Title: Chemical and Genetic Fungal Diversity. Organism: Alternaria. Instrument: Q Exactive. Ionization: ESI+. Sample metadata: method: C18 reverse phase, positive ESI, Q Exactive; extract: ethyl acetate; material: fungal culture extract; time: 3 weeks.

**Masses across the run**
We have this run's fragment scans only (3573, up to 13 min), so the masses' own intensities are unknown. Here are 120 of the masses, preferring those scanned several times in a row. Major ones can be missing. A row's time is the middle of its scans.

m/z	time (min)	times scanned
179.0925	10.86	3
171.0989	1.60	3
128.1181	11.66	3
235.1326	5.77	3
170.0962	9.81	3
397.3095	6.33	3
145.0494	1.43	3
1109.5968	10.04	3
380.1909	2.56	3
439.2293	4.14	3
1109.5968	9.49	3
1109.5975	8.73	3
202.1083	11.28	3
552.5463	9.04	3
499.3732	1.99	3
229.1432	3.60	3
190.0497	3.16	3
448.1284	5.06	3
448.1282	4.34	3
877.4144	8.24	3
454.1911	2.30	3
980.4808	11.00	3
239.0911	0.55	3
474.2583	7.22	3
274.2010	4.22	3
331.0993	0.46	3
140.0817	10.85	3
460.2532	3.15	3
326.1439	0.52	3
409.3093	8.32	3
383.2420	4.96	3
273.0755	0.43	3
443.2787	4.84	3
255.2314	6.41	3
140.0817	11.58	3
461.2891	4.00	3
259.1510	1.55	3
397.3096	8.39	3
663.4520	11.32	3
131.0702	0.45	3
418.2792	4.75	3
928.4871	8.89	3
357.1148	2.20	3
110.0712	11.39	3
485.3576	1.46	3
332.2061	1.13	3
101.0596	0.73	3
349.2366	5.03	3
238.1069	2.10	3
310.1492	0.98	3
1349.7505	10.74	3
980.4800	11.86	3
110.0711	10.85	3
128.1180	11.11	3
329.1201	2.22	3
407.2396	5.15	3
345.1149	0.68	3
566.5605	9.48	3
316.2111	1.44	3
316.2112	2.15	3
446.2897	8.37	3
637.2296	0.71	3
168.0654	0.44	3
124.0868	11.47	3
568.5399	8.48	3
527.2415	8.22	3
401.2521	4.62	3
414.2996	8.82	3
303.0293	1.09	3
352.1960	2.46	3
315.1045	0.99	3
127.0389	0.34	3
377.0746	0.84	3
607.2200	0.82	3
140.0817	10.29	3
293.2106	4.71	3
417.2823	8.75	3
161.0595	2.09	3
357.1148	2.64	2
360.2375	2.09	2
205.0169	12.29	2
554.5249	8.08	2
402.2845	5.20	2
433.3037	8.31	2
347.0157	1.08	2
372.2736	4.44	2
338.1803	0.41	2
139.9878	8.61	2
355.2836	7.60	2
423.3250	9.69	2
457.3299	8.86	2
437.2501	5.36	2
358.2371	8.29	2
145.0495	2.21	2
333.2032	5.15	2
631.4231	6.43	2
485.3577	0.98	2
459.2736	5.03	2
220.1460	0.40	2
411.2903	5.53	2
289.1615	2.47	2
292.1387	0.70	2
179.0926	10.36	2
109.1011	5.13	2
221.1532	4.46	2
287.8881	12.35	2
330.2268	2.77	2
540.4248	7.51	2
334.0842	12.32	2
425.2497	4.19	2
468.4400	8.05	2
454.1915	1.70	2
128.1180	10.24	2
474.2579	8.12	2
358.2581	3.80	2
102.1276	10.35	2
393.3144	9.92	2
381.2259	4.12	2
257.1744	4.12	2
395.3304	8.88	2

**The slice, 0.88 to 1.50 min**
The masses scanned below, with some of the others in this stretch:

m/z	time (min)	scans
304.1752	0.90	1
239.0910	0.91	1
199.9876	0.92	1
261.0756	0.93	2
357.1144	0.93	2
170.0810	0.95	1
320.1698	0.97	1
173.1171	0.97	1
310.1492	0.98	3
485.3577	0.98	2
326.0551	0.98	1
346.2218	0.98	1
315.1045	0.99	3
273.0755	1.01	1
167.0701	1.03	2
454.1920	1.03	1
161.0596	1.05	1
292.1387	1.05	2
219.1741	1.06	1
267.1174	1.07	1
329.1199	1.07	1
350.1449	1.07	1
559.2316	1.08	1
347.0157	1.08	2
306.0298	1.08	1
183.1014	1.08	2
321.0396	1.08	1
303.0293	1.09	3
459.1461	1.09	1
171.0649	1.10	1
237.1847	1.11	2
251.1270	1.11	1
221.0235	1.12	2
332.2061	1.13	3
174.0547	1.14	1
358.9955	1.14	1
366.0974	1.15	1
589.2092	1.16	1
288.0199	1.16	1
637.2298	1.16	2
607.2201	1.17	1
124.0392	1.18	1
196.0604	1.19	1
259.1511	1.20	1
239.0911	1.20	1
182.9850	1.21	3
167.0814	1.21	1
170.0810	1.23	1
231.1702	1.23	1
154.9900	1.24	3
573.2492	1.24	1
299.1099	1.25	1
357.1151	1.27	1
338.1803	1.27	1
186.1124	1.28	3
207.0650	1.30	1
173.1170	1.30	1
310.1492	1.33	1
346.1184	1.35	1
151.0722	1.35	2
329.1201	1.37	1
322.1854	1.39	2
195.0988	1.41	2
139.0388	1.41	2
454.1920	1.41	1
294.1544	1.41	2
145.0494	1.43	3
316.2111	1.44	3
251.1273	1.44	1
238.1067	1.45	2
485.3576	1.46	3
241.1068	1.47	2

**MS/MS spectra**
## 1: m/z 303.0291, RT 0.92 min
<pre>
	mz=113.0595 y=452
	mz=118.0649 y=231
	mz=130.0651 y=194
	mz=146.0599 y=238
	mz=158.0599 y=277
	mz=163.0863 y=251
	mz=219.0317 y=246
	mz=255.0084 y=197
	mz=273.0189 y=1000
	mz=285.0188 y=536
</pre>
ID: C12H13Cl2N2O3+; most likely C12H12Cl2N2O3 as [M+H]+. No structure assigned.
Peaks: 113.0595 = C6H9O2+ | 118.0649 = C8H8N+ | 130.0651 = C9H8N+ | 146.0599 = C9H8NO+ | 158.0599 = C10H8NO+ | 163.0863 = C9H11N2O+ | 219.0317 = C11H8ClN2O+ | 255.0084 = C11H9Cl2N2O+ loss of CH4O2 | 273.0189 = C11H11Cl2N2O2+ loss of CH2O | 285.0188 = C12H11Cl2N2O2+ loss of H2O

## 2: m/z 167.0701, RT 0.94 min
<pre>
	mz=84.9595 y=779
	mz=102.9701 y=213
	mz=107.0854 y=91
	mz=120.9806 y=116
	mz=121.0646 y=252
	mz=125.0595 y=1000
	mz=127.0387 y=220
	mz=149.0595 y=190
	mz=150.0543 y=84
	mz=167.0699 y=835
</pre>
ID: Composition C9H11O3+; not identified further.
Peaks: 121.0646 = C8H9O+ loss of CH2O2 | 125.0595 = C7H9O2+ loss of C2H2O | 127.0387 = C6H7O3+ loss of C3H4 | 149.0595 = C9H9O2+ loss of H2O | 167.0699 = C9H11O3+ precursor

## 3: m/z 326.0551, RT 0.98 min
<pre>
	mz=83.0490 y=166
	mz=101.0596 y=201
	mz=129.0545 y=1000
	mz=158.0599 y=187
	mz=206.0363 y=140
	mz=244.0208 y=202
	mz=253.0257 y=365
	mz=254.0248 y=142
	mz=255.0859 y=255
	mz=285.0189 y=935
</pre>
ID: Low-mass fragments fit 129.0545 C6H9O3+, 101.0596 C5H9O2+, 83.0490 C5H7O+.

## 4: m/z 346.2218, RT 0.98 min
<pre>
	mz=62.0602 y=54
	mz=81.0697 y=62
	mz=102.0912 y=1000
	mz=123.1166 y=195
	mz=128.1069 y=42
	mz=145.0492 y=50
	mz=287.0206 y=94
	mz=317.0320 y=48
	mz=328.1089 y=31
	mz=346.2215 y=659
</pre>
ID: C17H32NO6+; most likely C17H31NO6 as [M+H]+. No structure assigned.
Chance of each structure for C17H31NO6 [M+H]+: 0.16 CC1(C)CC(OC(=O)CCC(=O)OCCO)CC(C)(C)N1CCO (in silico) | 0.05 CC1(C)CC(OCCOC(=O)CCC(=O)O)CC(C)(C)N1CCO (in silico) | 0.79 none of these
Peaks: 62.0602 = C2H8NO+ | 81.0697 = C6H9+ | 102.0912 = C5H12NO+ | 123.1166 = C9H15+ | 128.1069 = C7H14NO+ | 145.0492 = C6H9O4+ | 346.2215 = C17H32NO6+ precursor

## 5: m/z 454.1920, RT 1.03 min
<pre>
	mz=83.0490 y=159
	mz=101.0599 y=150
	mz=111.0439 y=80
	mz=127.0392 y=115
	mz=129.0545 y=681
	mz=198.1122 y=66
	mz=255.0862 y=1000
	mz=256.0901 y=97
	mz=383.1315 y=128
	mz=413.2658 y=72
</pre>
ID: C18H32NO12+; most likely C18H28O12 as [M+NH4]+. No structure assigned.

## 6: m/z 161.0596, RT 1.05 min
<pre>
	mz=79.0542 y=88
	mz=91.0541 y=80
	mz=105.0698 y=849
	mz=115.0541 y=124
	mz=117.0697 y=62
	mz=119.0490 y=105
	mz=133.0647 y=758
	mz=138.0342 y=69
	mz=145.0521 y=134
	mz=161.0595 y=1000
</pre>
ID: Composition C10H9O2+; not identified further.
Peaks: 79.0542 = C6H7+ loss of C4H2O2 | 91.0541 = C7H7+ loss of C3H2O2 | 105.0698 = C8H9+ loss of C2O2 | 115.0541 = C9H7+ loss of CH2O2 | 117.0697 = C9H9+ loss of CO2 | 119.0490 = C8H7O+ loss of C2H2O | 133.0647 = C9H9O+ loss of CO | 161.0595 = C10H9O2+ precursor

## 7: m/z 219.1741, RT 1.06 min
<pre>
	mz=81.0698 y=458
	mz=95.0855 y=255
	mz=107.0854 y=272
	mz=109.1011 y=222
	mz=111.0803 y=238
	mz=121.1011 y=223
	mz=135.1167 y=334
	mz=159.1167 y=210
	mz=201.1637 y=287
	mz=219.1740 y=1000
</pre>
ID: Composition C15H23O+; not identified further.
Peaks: 81.0698 = C6H9+ | 95.0855 = C7H11+ | 107.0854 = C8H11+ | 109.1011 = C8H13+ | 111.0803 = C7H11O+ | 135.1167 = C10H15+ loss of C5H8O | 159.1167 = C12H15+ loss of C3H8O | 201.1637 = C15H21+ loss of H2O | 219.1740 = C15H23O+ precursor

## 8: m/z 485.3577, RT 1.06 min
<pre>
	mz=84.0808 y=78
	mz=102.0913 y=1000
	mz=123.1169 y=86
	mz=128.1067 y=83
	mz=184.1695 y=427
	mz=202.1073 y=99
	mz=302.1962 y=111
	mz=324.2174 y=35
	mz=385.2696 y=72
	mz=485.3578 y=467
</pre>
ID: C26H49N2O6+; most likely C26H48N2O6 as [M+H]+. No structure assigned. Class: Piperidines.
Chance of each structure for C26H48N2O6 [M+H]+: 0.49 CC1(C)CC(OC(=O)CCC(=O)OC2CC(C)(C)N(CCO)C(C)(C)C2)CC(C)(C)N1CCO | 0.05 CCON1C(C)(C)CC(OC(=O)CCC(=O)OC2CC(C)(C)N(OCC)C(C)(C)C2)CC1(C)C | 0.46 none of these
Peaks: 84.0808 = C5H10N+ | 102.0913 = C5H12NO+ | 123.1169 = C9H15+ | 128.1067 = C7H14NO+ | 184.1695 = C11H22NO+ | 202.1073 = C9H16NO4+ | 302.1962 = C15H28NO5+ | 385.2696 = C20H37N2O5+ | 485.3578 = C26H49N2O6+ precursor

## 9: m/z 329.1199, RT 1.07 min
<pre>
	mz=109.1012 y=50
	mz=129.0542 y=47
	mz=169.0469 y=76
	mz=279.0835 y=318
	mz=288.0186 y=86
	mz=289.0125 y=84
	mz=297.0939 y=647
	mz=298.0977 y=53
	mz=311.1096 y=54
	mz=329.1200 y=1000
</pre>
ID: Best ion formula, uncertain: C13H22NaO8+.
Peaks: 109.1012 = C8H13+ | 129.0542 = C6H9O3+ | 169.0469 = C6H10NaO4+ | 297.0939 = C12H18NaO7+ loss of CH4O | 311.1096 = C13H20NaO7+ loss of H2O | 329.1200 = C13H22NaO8+ precursor

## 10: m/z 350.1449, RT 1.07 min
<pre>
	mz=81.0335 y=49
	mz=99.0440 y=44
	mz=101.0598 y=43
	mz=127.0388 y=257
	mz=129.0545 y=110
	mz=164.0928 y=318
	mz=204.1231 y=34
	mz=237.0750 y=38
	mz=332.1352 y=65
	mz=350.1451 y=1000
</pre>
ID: Neutral losses: H2O to 332.1352. Tentative formulas, best first: C15H20N5O5+ 0.67. The first would be C15H19N5O5 as [M+H]+. Under C15H20N5O5+: peaks explained: 332.1352 C15H18N5O4+, 237.0750 C12H13O5+, 164.0928 C7H10N5+, 129.0545 C6H9O3+, 127.0388 C6H7O3+, 101.0598 C5H9O2+, 99.0440 C5H7O2+, 81.0335 C5H5O+.

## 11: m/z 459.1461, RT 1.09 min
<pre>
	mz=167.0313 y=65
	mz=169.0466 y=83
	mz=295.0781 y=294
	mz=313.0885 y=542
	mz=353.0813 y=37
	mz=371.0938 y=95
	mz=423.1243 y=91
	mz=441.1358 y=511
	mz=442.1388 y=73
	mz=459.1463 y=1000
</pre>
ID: C18H28NaO12+; most likely C18H28O12 as [M+Na]+. No structure assigned.
Peaks: 167.0313 = C6H8NaO4+ | 169.0466 = C6H10NaO4+ | 295.0781 = C12H16NaO7+ | 313.0885 = C12H18NaO8+ | 371.0938 = C14H20NaO10+ loss of C4H8O2 | 441.1358 = C18H26NaO11+ loss of H2O | 459.1463 = C18H28NaO12+ precursor

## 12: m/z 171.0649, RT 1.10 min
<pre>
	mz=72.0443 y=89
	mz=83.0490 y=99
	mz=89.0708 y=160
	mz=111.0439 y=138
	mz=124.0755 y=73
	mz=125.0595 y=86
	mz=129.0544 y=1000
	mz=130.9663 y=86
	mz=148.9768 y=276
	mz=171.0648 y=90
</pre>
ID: C8H11O4+; most likely C8H10O4 as [M+H]+. No structure assigned.
Chance of each structure for C8H10O4 [M+H]+: 0.16 CC(=O)OC1=C(C)OC(C)C1=O | 0.84 none of these
Peaks: 83.0490 = C5H7O+ loss of C3H4O3 | 111.0439 = C6H7O2+ loss of C2H4O2 | 125.0595 = C7H9O2+ loss of CH2O2 | 129.0544 = C6H9O3+ loss of C2H2O | 171.0648 = C8H11O4+ precursor

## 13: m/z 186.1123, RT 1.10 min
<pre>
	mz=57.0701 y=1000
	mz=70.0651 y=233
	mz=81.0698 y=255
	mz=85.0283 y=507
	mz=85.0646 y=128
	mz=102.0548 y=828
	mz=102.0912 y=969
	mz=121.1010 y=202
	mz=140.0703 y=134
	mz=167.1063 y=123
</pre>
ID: Composition C9H16NO3+; not identified further.
Peaks: 57.0701 = C4H9+ | 70.0651 = C4H8N+ | 81.0698 = C6H9+ | 85.0283 = C4H5O2+ | 85.0646 = C5H9O+ | 102.0548 = C4H8NO2+ loss of C5H8O | 102.0912 = C5H12NO+ loss of C4H4O2 | 140.0703 = C7H10NO2+ loss of C2H6O

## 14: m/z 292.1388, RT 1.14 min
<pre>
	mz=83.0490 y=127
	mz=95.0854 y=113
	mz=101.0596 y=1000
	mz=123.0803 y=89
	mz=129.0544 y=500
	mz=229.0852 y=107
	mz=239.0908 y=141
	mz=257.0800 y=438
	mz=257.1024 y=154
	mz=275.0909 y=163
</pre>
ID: C12H22NO7+; most likely C12H18O7 as [M+NH4]+. No structure assigned.
Peaks: 83.0490 = C5H7O+ | 95.0854 = C7H11+ | 101.0596 = C5H9O2+ | 123.0803 = C8H11O+ | 129.0544 = C6H9O3+ | 239.0908 = C12H15O5+ loss of 2 H2O + NH3 | 257.1024 = C12H17O6+ loss of H2O + NH3

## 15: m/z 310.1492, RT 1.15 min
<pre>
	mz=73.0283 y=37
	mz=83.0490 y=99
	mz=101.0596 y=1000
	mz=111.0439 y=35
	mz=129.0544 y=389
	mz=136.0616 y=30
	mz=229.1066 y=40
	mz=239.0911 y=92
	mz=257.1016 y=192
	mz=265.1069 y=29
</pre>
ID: C12H24NO8+; most likely C12H20O8 as [M+NH4]+. No structure assigned.
Peaks: 83.0490 = C5H7O+ | 101.0596 = C5H9O2+ | 129.0544 = C6H9O3+ | 239.0911 = C12H15O5+ | 257.1016 = C12H17O6+ loss of 2 H2O + NH3

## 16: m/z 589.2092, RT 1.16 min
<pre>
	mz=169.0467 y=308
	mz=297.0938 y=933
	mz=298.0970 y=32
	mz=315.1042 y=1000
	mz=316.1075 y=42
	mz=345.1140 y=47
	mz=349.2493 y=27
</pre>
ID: Best ion formula, uncertain: C24H38NaO15+. Another ion of the same compound would help confirm this.
Peaks: 169.0467 = C6H10NaO4+ | 297.0938 = C12H18NaO7+ | 315.1042 = C12H20NaO8+ | 345.1140 = C13H22NaO9+

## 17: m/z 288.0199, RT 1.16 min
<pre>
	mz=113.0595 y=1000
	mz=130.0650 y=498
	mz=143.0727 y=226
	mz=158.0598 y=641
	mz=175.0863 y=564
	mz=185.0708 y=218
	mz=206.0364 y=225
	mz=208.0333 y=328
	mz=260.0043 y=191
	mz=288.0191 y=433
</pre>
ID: Tentative formulas, best first: C10H11ClN3O3S+ 0.53. The first would be C10H10ClN3O3S as [M+H]+. Under C10H11ClN3O3S+: fragments: 175.0863 C10H11N2O+, 158.0598 C10H8NO+, 130.0650 C9H8N+, 113.0595 C6H9O2+.

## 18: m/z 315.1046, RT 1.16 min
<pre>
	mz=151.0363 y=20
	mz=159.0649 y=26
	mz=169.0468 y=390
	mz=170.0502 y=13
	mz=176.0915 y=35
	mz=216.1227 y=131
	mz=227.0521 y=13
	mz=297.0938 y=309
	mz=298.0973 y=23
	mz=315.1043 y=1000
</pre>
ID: Appears at about the same time as scan 15, and together they fit one molecule, C12H20O8, as [M+NH4]+ there and [M+Na]+ here. So this ion is probably C12H20NaO8+.
Peaks: 151.0363 = C6H8NaO3+ | 159.0649 = C7H11O4+ | 169.0468 = C6H10NaO4+ | 297.0938 = C12H18NaO7+ loss of H2O | 315.1043 = C12H20NaO8+ precursor

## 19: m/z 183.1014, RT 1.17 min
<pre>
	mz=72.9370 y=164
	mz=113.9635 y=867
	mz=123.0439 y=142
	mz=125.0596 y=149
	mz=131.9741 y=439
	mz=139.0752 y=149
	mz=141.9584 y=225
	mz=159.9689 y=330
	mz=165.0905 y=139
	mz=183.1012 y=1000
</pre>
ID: C10H15O3+; most likely C10H14O3 as [M+H]+. No structure assigned. Some main peaks are unassigned, so the spectrum may be mixed.

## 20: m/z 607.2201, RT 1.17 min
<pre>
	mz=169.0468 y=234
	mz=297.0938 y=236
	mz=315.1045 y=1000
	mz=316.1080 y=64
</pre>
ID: Best ion formula, uncertain: C24H40NaO16+.
Peaks: 169.0468 = C6H10NaO4+ | 297.0938 = C12H18NaO7+ | 315.1045 = C12H20NaO8+

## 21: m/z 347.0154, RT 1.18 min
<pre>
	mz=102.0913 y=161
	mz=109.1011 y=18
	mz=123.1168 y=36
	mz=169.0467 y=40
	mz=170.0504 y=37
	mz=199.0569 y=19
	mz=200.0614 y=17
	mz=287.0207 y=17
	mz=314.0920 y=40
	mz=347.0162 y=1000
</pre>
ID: Low-mass fragments fit 123.1168 C9H15+, 109.1011 C8H13+, 102.0913 C5H12NO+.

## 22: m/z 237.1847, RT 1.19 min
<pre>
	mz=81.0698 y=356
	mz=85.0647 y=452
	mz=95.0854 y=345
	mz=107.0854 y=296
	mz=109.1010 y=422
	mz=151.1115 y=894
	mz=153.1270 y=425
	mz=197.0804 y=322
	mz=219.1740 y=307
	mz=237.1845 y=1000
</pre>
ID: C15H25O2+; most likely C15H24O2 as [M+H]+. No structure assigned.
Peaks: 81.0698 = C6H9+ | 85.0647 = C5H9O+ | 95.0854 = C7H11+ | 107.0854 = C8H11+ | 109.1010 = C8H13+ | 151.1115 = C10H15O+ loss of C5H10O | 153.1270 = C10H17O+ loss of C5H8O | 219.1740 = C15H23O+ loss of H2O | 237.1845 = C15H25O2+ precursor

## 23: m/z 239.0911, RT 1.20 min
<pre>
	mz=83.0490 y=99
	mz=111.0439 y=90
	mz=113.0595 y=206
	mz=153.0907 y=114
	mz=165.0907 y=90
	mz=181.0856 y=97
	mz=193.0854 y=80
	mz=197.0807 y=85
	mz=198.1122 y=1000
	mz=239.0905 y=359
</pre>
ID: C12H15O5+; most likely C12H14O5 as [M+H]+. No structure assigned. Some main peaks are unassigned, so the spectrum may be mixed.

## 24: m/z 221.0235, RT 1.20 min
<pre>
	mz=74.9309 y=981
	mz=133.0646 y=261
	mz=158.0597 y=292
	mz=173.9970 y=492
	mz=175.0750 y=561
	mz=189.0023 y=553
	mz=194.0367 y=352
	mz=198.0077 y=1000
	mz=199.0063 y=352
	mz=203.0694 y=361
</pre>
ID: Probably not a sample metabolite as such: calcium adduct ion, CaC5H12N3O2Cl+.

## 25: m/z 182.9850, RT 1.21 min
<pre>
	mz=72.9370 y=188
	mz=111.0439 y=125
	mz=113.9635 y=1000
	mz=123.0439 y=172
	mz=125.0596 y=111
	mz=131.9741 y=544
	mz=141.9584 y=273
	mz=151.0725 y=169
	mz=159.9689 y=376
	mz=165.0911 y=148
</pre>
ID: Probably not a sample metabolite as such: iron adduct ion, FeC5H7N2O2+. This scan alone may not settle the call.

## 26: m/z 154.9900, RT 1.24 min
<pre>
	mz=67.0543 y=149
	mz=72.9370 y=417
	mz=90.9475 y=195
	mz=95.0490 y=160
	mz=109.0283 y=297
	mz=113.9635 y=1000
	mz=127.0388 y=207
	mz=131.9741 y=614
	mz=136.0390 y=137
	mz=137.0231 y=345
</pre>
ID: Probably not a sample metabolite as such: iron adduct ion, FeC4H7N2O+.

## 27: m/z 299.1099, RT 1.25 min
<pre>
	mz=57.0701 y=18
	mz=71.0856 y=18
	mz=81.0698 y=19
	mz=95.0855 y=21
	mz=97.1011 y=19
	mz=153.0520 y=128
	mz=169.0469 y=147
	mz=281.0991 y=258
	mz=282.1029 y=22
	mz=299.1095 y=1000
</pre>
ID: C12H20NaO7+; most likely C12H20O7 as [M+Na]+. No structure assigned.
Peaks: 57.0701 = C4H9+ | 71.0856 = C5H11+ | 81.0698 = C6H9+ | 95.0855 = C7H11+ | 97.1011 = C7H13+ | 153.0520 = C6H10NaO3+ | 169.0469 = C6H10NaO4+ | 281.0991 = C12H18NaO6+ loss of H2O | 299.1095 = C12H20NaO7+ precursor

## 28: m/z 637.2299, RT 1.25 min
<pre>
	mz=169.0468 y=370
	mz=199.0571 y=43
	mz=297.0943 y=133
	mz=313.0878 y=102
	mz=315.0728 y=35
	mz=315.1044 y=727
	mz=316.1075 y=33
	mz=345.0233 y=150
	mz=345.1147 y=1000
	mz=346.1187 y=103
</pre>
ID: Not annotated.

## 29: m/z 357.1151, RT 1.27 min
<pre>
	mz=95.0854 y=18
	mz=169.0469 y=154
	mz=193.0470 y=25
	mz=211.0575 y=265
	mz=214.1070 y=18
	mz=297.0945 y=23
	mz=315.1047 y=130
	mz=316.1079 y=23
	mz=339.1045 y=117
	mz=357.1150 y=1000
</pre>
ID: C14H22NaO9+; most likely C14H22O9 as [M+Na]+. No structure assigned.
Peaks: 95.0854 = C7H11+ | 169.0469 = C6H10NaO4+ | 193.0470 = C8H10NaO4+ | 211.0575 = C8H12NaO5+ | 297.0945 = C12H18NaO7+ loss of C2H4O2 | 315.1047 = C12H20NaO8+ loss of C2H2O | 339.1045 = C14H20NaO8+ loss of H2O | 357.1150 = C14H22NaO9+ precursor

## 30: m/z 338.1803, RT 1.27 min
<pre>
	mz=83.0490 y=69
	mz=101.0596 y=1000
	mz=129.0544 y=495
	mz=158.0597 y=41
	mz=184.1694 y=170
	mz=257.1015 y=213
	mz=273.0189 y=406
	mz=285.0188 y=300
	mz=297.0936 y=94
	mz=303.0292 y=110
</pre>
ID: C14H28NO8+; most likely C14H24O8 as [M+NH4]+. No structure assigned.
Peaks: 83.0490 = C5H7O+ | 101.0596 = C5H9O2+ | 129.0544 = C6H9O3+ | 158.0597 = C10H8NO+ | 184.1694 = C11H22NO+ | 257.1015 = C12H17O6+

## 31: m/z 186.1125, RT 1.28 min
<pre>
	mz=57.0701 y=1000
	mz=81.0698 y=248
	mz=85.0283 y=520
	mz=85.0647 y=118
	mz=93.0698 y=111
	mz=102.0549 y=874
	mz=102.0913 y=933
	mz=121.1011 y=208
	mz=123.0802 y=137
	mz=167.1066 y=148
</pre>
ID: C9H16NO3+; most likely C9H15NO3 as [M+H]+. No structure assigned.
Chance of each structure for C9H15NO3 [M+H]+: 0.07 CC(=O)CC(=O)NC(=O)CC(C)C (in silico) | 0.06 2-methyl-N-(3-oxobutanoyl)butanamide, CCC(C)C(=O)NC(=O)CC(C)=O | 0.04 N-(3-oxobutanoyl)pentanamide, CCCCC(=O)NC(=O)CC(C)=O | 0.83 none of these
Peaks: 57.0701 = C4H9+ | 81.0698 = C6H9+ | 85.0283 = C4H5O2+ | 85.0647 = C5H9O+ | 93.0698 = C7H9+ loss of C2H7NO3 | 102.0549 = C4H8NO2+ loss of C5H8O | 102.0913 = C5H12NO+ loss of C4H4O2 | 123.0802 = C8H11O+ loss of CH5NO2

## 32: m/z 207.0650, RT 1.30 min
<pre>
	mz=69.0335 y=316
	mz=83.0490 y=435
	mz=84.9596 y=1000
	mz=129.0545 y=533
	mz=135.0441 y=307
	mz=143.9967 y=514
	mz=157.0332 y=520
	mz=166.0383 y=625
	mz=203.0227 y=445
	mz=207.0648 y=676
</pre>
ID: Low-mass fragments fit 129.0545 C6H9O3+, 83.0490 C5H7O+, 69.0335 C4H5O+.

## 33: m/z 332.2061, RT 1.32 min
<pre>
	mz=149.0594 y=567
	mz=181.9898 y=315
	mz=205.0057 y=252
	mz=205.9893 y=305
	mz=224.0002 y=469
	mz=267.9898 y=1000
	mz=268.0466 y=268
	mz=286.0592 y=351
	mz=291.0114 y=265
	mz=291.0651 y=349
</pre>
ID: Best ion formula, uncertain: C16H30NO6+. This scan alone may not settle the call. Some main peaks are unassigned, so the spectrum may be mixed.

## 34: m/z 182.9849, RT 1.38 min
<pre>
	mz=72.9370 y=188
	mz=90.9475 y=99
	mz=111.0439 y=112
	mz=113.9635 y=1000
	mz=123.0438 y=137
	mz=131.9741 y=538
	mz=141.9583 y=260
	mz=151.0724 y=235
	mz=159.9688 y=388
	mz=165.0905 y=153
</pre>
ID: Probably not a sample metabolite as such: iron adduct ion, FeC5H7N2O2+. This scan alone may not settle the call.

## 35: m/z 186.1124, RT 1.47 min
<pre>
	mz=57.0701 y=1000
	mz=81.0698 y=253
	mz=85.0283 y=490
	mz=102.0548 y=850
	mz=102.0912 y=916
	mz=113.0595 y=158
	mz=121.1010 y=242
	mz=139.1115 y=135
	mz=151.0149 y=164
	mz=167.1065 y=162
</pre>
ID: C9H16NO3+; most likely C9H15NO3 as [M+H]+. No structure assigned.
Chance of each structure for C9H15NO3 [M+H]+: 0.07 CC(=O)CC(=O)NC(=O)CC(C)C (in silico) | 0.06 2-methyl-N-(3-oxobutanoyl)butanamide, CCC(C)C(=O)NC(=O)CC(C)=O | 0.04 N-(3-oxobutanoyl)pentanamide, CCCCC(=O)NC(=O)CC(C)=O | 0.83 none of these
Peaks: 57.0701 = C4H9+ | 81.0698 = C6H9+ | 85.0283 = C4H5O2+ | 102.0548 = C4H8NO2+ loss of C5H8O | 102.0912 = C5H12NO+ loss of C4H4O2 | 113.0595 = C6H9O2+ loss of C3H7NO

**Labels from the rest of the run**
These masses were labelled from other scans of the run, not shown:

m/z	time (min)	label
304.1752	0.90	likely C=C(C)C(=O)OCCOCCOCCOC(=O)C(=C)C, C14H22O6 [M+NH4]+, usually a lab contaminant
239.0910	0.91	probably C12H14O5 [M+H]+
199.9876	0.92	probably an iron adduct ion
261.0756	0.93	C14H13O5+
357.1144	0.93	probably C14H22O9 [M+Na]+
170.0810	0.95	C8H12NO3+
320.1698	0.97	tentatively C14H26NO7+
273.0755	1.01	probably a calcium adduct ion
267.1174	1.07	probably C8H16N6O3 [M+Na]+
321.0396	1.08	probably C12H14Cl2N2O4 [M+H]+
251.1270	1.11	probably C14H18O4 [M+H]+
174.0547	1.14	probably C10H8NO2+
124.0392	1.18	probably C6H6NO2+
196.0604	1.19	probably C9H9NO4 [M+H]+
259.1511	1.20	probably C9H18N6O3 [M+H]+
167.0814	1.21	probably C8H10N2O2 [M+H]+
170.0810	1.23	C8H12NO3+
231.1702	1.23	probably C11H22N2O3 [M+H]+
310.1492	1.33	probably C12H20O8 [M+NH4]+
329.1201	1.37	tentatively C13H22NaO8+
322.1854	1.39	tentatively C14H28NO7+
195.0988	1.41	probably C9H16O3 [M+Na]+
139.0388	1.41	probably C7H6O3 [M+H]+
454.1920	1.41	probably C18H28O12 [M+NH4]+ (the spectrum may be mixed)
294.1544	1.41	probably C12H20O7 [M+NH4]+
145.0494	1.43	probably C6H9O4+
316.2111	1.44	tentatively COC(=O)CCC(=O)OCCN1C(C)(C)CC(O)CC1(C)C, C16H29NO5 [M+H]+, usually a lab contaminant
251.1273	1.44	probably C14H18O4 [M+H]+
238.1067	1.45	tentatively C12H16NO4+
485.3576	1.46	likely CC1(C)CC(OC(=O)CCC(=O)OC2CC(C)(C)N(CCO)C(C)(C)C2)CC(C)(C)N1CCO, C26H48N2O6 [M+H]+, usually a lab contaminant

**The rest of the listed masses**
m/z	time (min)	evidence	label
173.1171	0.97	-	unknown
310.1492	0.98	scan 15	probably C12H20O8 [M+NH4]+
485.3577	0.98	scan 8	probably C26H48N2O6 [M+H]+
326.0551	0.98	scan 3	unknown
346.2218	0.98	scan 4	probably C17H31NO6 [M+H]+
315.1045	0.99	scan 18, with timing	probably [M+Na]+ of the molecule that gives 310.1492 (C12H20O8)
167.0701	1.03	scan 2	C9H11O3+
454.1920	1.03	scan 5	probably C18H28O12 [M+NH4]+
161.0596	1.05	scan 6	C10H9O2+
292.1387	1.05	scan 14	probably C12H18O7 [M+NH4]+
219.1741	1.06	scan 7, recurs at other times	C15H23O+ (perhaps background, or a peak's tail)
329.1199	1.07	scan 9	tentatively C13H22NaO8+
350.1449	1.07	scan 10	unknown
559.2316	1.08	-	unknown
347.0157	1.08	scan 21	unknown
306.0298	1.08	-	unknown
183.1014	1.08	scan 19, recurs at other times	probably C10H14O3 [M+H]+ (the spectrum may be mixed) (perhaps background, or a peak's tail)
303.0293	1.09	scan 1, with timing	probably [M+H-H2O]+ of the molecule that gives 321.0396 (C12H14Cl2N2O4)
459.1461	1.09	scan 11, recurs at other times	probably C18H28O12 [M+Na]+ (perhaps background, or a peak's tail)
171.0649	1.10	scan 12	probably C8H10O4 [M+H]+
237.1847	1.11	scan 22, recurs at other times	probably C15H24O2 [M+H]+ (perhaps background, or a peak's tail)
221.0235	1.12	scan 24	probably a calcium adduct ion
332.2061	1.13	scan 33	tentatively C16H30NO6+ (the spectrum may be mixed)
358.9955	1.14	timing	probably [M+K]+ of the molecule that gives 321.0396 (C12H14Cl2N2O4)
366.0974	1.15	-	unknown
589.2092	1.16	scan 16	tentatively C24H38NaO15+
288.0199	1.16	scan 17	unknown
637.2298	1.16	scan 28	unknown
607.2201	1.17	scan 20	tentatively C24H40NaO16+
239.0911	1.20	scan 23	probably C12H14O5 [M+H]+ (the spectrum may be mixed)
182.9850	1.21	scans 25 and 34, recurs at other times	probably an iron adduct ion (perhaps background, or a peak's tail)
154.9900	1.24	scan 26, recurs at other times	probably an iron adduct ion (perhaps background, or a peak's tail)
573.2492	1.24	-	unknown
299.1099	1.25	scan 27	probably C12H20O7 [M+Na]+
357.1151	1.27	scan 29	probably C14H22O9 [M+Na]+
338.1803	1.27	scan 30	probably C14H24O8 [M+NH4]+
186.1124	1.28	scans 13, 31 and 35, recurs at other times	probably C9H15NO3 [M+H]+ (perhaps background, or a peak's tail)
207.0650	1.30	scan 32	unknown
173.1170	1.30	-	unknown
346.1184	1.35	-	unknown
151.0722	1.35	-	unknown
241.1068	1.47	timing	probably [M+H-2H2O]+ of the molecule that gives 294.1544 (C12H20O7)

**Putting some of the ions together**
- At 0.98 min, 2 masses probably come from one molecule, C12H20O8: 310.1492 [M+NH4]+ and 315.1045 [M+Na]+.
- At 1.08 min, 3 masses probably come from one molecule, C12H14Cl2N2O4: 321.0396 [M+H]+, 358.9955 [M+K]+ and 303.0293 [M+H-H2O]+.
- At 1.41 min, 2 masses probably come from one molecule, C12H20O7: 294.1544 [M+NH4]+ and 241.1068 [M+H-2H2O]+.